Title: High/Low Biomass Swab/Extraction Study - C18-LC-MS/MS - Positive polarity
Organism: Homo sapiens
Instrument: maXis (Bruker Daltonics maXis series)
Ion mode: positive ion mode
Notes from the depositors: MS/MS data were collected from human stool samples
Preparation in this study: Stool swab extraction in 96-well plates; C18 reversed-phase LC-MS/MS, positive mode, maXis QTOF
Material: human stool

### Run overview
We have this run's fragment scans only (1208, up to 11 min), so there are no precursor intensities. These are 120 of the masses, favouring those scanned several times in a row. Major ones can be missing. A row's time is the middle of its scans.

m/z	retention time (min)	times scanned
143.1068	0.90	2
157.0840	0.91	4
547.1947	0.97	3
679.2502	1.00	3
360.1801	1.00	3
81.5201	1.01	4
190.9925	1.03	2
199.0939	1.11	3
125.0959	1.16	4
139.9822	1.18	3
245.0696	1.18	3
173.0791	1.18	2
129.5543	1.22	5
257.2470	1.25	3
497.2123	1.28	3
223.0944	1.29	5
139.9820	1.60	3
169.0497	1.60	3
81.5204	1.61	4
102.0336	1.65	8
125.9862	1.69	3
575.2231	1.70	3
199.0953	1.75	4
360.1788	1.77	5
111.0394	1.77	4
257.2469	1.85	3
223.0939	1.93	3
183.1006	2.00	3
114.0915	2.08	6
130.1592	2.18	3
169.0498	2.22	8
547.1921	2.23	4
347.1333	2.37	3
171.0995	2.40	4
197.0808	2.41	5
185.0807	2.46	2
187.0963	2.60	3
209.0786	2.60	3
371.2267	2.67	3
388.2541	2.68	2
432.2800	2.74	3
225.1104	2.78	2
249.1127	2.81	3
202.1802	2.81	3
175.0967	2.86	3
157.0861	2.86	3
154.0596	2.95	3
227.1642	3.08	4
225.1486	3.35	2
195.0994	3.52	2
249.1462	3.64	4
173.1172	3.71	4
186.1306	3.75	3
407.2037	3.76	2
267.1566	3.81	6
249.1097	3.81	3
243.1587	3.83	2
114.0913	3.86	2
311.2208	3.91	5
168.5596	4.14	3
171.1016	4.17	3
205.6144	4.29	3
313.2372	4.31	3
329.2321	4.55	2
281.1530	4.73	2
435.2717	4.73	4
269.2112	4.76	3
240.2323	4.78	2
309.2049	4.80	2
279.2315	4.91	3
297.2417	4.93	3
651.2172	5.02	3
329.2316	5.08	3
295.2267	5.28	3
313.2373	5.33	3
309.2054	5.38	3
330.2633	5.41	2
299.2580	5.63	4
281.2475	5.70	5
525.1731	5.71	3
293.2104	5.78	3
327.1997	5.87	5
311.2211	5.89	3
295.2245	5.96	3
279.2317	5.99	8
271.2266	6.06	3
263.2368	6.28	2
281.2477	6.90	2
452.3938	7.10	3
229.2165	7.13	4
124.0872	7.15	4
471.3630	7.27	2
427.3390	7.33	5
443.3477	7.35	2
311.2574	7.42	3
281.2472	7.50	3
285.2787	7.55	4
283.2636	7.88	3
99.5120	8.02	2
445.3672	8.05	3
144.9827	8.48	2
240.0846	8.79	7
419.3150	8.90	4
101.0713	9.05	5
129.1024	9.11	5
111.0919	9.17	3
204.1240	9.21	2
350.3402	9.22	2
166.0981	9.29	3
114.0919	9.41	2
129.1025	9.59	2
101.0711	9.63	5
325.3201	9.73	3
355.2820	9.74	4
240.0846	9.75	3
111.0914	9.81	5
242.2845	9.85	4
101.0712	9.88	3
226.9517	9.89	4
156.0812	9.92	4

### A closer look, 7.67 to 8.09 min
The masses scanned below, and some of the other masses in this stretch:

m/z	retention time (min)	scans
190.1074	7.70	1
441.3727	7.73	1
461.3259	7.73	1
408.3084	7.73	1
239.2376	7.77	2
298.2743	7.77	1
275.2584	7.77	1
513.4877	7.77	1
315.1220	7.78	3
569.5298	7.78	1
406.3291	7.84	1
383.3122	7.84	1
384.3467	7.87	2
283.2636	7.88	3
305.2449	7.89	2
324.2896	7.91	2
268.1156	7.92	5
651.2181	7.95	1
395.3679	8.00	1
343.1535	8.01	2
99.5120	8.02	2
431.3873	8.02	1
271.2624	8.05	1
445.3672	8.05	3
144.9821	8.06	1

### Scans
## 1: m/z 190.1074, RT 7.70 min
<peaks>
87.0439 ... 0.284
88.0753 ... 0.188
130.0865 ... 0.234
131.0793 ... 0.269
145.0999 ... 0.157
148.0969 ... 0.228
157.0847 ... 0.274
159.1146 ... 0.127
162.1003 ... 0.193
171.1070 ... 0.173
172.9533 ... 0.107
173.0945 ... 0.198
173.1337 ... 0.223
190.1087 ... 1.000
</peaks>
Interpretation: Best ion formula, uncertain: C8H16NO4+.

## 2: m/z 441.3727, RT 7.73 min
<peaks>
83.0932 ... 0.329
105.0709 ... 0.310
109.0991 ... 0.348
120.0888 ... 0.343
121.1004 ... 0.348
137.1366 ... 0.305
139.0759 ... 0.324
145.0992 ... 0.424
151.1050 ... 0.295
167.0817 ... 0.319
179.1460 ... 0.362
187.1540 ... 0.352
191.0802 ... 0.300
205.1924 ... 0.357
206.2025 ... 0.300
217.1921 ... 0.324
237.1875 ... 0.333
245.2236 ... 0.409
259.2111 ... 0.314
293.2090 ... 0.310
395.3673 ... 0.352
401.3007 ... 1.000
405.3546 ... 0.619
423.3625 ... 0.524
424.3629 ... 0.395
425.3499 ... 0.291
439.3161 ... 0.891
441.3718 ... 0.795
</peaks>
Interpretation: Best ion formula, uncertain: C30H49O2+. Some main peaks are unassigned, so the spectrum may be mixed.

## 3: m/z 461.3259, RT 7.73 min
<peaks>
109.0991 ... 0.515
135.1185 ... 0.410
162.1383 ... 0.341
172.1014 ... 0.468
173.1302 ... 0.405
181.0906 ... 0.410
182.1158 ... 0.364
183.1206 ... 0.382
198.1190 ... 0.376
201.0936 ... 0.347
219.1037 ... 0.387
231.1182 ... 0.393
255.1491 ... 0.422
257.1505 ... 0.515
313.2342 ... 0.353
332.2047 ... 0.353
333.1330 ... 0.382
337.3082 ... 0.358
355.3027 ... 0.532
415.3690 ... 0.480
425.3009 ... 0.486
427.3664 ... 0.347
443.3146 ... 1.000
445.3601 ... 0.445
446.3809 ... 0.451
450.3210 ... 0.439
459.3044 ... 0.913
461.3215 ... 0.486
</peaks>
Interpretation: Best ion formula, uncertain: C28H45O5+. Some main peaks are unassigned, so the spectrum may be mixed.

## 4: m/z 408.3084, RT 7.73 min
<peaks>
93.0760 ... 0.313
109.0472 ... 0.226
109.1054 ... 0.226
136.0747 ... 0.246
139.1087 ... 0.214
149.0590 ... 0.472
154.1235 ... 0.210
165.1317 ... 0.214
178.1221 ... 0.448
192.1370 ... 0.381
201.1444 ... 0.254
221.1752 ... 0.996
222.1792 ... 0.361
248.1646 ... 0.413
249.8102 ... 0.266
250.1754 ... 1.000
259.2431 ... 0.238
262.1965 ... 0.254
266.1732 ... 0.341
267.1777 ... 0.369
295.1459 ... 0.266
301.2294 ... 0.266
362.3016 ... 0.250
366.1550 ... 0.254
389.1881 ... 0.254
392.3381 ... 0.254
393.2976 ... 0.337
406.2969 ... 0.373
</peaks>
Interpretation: Mass differences fit CH2O2 to 362.3016.

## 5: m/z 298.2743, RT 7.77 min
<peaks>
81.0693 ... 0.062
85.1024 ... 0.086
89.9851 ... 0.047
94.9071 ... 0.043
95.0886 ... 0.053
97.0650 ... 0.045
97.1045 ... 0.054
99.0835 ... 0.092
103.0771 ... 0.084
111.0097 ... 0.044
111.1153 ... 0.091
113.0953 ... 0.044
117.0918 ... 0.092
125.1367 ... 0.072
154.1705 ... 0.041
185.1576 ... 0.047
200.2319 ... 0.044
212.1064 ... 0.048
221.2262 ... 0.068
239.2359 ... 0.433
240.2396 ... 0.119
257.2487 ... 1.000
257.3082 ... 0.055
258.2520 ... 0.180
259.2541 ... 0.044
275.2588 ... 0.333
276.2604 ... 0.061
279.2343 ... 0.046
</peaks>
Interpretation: Best ion formula, uncertain: C18H36NO2+. This scan alone may not settle the call. (p = 0.86).
Assigned peaks: 81.0693 = C6H9+ | 85.1024 = C6H13+ | 97.0650 = C6H9O+ | 113.0953 = C7H13O+ | 117.0918 = C6H13O2+ | 221.2262 = C16H29+ (C2H7NO2 lost) | 239.2359 = C16H31O+ (C2H5NO lost) | 257.2487 = C16H33O2+ (C2H3N lost)

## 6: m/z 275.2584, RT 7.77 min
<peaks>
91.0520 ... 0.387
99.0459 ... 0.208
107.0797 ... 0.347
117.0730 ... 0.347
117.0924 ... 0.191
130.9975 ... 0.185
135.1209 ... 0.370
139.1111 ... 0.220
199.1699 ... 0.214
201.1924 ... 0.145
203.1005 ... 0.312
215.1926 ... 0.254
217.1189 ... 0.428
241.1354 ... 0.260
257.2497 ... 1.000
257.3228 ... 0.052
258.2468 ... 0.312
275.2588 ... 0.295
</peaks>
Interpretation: Best ion formula, uncertain: C16H35O3+. This scan alone may not settle the call. Some main peaks are unassigned, so the spectrum may be mixed.

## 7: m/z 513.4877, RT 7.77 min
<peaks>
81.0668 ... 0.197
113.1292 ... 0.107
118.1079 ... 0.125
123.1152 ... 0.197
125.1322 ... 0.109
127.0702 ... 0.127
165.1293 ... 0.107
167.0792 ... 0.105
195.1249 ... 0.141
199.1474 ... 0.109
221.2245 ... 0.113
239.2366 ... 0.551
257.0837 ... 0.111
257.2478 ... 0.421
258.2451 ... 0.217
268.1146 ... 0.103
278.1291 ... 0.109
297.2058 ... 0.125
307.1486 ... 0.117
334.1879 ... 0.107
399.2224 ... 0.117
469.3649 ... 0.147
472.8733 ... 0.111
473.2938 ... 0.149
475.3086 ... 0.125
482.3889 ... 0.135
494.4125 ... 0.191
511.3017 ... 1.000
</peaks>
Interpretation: The ion is C32H65O4+. This scan alone may not settle the call. Some main peaks are unassigned, so the spectrum may be mixed.

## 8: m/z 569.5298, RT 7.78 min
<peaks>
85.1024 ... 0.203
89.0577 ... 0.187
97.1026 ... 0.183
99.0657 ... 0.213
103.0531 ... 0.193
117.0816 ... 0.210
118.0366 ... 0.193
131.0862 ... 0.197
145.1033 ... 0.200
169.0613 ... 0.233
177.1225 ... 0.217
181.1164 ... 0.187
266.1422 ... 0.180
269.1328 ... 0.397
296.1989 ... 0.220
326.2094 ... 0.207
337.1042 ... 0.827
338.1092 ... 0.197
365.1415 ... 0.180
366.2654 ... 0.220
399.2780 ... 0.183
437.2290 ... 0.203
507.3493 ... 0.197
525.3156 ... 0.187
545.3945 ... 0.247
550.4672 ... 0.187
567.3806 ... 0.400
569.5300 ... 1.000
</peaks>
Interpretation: Fragments with one fitting formula: 131.0862 C10H11+, 97.1026 C7H13+, 85.1024 C6H13+.

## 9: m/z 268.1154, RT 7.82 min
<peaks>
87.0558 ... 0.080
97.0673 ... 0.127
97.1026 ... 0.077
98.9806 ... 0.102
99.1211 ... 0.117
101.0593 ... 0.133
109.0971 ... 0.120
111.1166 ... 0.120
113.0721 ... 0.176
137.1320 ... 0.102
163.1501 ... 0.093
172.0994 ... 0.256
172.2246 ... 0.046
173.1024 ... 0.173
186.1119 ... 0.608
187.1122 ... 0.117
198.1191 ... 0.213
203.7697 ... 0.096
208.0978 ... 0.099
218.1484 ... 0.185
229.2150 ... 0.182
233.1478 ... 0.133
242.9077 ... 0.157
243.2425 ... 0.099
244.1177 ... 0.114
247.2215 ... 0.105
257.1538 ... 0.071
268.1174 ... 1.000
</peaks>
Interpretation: Fragments with one fitting formula: 111.1166 C8H15+, 97.1026 C7H13+, 87.0558 C3H7N2O+.

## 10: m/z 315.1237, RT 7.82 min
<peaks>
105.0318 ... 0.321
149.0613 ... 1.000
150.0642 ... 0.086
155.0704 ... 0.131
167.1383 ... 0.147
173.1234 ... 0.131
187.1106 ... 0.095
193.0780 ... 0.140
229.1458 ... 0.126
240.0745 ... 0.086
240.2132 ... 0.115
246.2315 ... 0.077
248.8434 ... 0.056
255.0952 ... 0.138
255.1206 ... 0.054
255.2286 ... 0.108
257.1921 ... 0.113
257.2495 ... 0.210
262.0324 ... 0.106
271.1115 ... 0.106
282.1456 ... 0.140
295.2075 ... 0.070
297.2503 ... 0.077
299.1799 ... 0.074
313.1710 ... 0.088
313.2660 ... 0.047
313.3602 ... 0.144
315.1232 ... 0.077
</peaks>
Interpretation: [M+H]+ of C18H18O5, probably Diethylene glycol dibenzoate, O=C(OCCOCCOC(=O)c1ccccc1)c1ccccc1. Some main peaks are unassigned, so the spectrum may be mixed.

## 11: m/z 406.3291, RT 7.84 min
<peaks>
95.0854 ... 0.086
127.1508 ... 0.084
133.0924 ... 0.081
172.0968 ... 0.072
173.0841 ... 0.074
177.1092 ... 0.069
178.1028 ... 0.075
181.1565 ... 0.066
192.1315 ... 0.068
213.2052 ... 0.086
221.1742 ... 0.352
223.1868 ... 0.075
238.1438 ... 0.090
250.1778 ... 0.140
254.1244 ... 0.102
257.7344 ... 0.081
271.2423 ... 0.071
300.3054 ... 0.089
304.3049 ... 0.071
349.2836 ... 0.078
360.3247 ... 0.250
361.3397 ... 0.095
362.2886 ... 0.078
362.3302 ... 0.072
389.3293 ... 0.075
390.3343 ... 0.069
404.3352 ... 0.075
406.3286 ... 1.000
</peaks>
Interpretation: The ion is C23H45NNaO3+. This ion alone may not settle the call.

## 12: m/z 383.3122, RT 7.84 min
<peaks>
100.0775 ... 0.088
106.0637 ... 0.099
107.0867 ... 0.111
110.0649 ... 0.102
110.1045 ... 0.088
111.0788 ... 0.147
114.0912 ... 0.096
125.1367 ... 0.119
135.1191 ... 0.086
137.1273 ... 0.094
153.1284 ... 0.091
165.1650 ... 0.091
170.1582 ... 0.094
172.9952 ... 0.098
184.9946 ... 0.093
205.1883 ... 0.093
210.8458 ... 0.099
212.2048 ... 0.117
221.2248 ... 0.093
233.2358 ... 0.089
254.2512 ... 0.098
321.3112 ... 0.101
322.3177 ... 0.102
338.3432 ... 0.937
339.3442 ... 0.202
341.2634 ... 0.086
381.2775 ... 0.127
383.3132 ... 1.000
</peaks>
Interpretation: Fragments with one fitting formula: 165.1650 C12H21+, 107.0867 C8H11+.

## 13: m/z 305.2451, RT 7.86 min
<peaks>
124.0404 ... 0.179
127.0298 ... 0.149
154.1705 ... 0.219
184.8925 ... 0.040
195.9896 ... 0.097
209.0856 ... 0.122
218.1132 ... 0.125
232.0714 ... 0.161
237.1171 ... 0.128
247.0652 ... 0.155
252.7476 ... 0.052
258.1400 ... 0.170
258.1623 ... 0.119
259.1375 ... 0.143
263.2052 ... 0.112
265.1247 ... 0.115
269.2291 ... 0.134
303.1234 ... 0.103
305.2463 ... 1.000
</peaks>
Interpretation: The ion is C18H34NaO2+. This ion alone may not settle the call.

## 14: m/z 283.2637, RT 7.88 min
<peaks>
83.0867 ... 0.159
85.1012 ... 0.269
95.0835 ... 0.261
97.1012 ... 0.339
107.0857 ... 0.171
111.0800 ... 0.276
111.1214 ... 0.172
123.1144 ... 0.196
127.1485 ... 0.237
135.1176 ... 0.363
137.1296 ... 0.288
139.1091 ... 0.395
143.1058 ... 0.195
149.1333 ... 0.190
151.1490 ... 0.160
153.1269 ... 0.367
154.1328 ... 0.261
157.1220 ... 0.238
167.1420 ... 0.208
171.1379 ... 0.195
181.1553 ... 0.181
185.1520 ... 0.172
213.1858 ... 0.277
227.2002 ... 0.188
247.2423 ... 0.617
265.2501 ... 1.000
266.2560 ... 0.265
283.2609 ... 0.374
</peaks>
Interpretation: The ion is C18H35O2+. (p = 1.00).
Assigned peaks: 83.0867 = C6H11+ | 85.1012 = C6H13+ | 97.1012 = C7H13+ | 107.0857 = C8H11+ | 111.0800 = C7H11O+ | 127.1485 = C9H19+ | 135.1176 = C10H15+ | 143.1058 = C8H15O2+ | 149.1333 = C11H17+ | 151.1490 = C11H19+ | 153.1269 = C10H17O+ | 157.1220 = C9H17O2+ | 167.1420 = C11H19O+ | 171.1379 = C10H19O2+ | 185.1520 = C11H21O2+ (C7H14 lost) | 213.1858 = C13H25O2+ (C5H10 lost) | 227.2002 = C14H27O2+ (C4H8 lost) | 247.2423 = C18H31+ (2 H2O lost) | 283.2609 = precursor

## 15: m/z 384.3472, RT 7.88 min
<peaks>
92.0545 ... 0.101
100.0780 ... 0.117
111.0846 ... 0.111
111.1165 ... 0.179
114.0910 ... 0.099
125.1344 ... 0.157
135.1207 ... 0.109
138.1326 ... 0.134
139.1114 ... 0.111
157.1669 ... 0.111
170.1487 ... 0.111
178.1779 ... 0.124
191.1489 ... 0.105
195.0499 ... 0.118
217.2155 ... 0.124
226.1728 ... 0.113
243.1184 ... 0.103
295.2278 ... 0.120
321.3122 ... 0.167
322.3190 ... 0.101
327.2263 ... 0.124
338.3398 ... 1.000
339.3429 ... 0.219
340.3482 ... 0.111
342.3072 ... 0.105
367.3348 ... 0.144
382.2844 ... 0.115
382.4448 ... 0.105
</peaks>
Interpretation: The ion is C23H46NO3+. Some main peaks are unassigned, so the spectrum may be mixed.

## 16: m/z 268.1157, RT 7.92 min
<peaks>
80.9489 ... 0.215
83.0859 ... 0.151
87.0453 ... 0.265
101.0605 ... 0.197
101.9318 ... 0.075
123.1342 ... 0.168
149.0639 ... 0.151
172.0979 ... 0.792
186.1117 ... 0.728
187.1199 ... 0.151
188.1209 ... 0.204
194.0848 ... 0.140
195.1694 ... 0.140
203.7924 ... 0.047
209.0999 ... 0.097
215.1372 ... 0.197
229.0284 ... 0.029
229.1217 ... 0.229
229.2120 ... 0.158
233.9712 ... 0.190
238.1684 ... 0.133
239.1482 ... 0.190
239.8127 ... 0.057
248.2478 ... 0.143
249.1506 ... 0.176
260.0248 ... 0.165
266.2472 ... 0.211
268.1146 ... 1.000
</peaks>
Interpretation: Fragments with one fitting formula: 87.0453 C4H7O2+, 83.0859 C6H11+.

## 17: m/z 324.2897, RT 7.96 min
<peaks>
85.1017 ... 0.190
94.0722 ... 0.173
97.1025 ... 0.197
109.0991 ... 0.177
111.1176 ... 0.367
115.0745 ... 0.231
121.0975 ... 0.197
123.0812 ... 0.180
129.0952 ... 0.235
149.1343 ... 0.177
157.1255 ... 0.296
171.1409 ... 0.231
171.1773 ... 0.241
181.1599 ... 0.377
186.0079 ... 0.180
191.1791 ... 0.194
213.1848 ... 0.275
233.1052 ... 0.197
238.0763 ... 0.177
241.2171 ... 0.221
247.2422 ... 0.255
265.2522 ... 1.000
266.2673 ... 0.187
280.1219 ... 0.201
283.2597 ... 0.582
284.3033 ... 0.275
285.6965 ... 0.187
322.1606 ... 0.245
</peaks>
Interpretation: Best ion formula, uncertain: C20H38NO2+. Some main peaks are unassigned, so the spectrum may be mixed.

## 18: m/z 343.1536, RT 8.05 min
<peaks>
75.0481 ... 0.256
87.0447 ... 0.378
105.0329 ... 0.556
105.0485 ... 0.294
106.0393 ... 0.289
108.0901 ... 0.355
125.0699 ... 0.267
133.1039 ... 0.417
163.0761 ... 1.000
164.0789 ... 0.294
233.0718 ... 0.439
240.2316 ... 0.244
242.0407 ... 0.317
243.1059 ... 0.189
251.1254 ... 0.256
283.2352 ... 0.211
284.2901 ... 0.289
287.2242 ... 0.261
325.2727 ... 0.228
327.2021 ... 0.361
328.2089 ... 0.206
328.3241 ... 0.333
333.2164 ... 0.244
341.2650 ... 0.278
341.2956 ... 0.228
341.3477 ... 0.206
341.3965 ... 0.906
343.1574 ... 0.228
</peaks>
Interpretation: Best ion formula, uncertain: C20H23O5+. Some main peaks are unassigned, so the spectrum may be mixed.

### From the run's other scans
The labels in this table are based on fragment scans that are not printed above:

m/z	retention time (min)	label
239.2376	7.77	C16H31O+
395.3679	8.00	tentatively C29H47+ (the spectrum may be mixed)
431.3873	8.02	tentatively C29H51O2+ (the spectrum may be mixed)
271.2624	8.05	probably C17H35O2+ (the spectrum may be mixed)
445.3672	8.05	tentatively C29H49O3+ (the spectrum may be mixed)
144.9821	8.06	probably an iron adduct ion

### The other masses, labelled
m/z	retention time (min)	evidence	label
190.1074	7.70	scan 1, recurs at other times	tentatively C8H16NO4+ (perhaps background, or a peak's tail)
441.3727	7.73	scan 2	tentatively C30H49O2+ (the spectrum may be mixed)
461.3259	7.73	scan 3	tentatively C28H45O5+ (the spectrum may be mixed)
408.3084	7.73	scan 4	unassigned
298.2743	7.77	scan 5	tentatively C18H36NO2+
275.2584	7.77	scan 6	tentatively C16H35O3+ (the spectrum may be mixed)
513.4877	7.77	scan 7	probably C32H65O4+ (the spectrum may be mixed)
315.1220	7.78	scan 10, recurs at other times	likely Diethylene glycol dibenzoate, C18H18O5 [M+H]+ (the spectrum may be mixed), usually a lab contaminant (perhaps background, or a peak's tail)
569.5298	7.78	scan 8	unassigned
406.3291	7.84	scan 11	probably C23H45NNaO3+
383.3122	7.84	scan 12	unassigned
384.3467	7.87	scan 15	probably C23H46NO3+ (the spectrum may be mixed)
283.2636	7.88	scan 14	C18H35O2+
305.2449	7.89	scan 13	probably C18H34NaO2+
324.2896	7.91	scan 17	tentatively C20H38NO2+ (the spectrum may be mixed)
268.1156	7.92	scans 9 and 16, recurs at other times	unassigned (perhaps background, or a peak's tail)
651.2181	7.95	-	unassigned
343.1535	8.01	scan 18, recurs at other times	tentatively C20H23O5+ (the spectrum may be mixed) (perhaps background, or a peak's tail)
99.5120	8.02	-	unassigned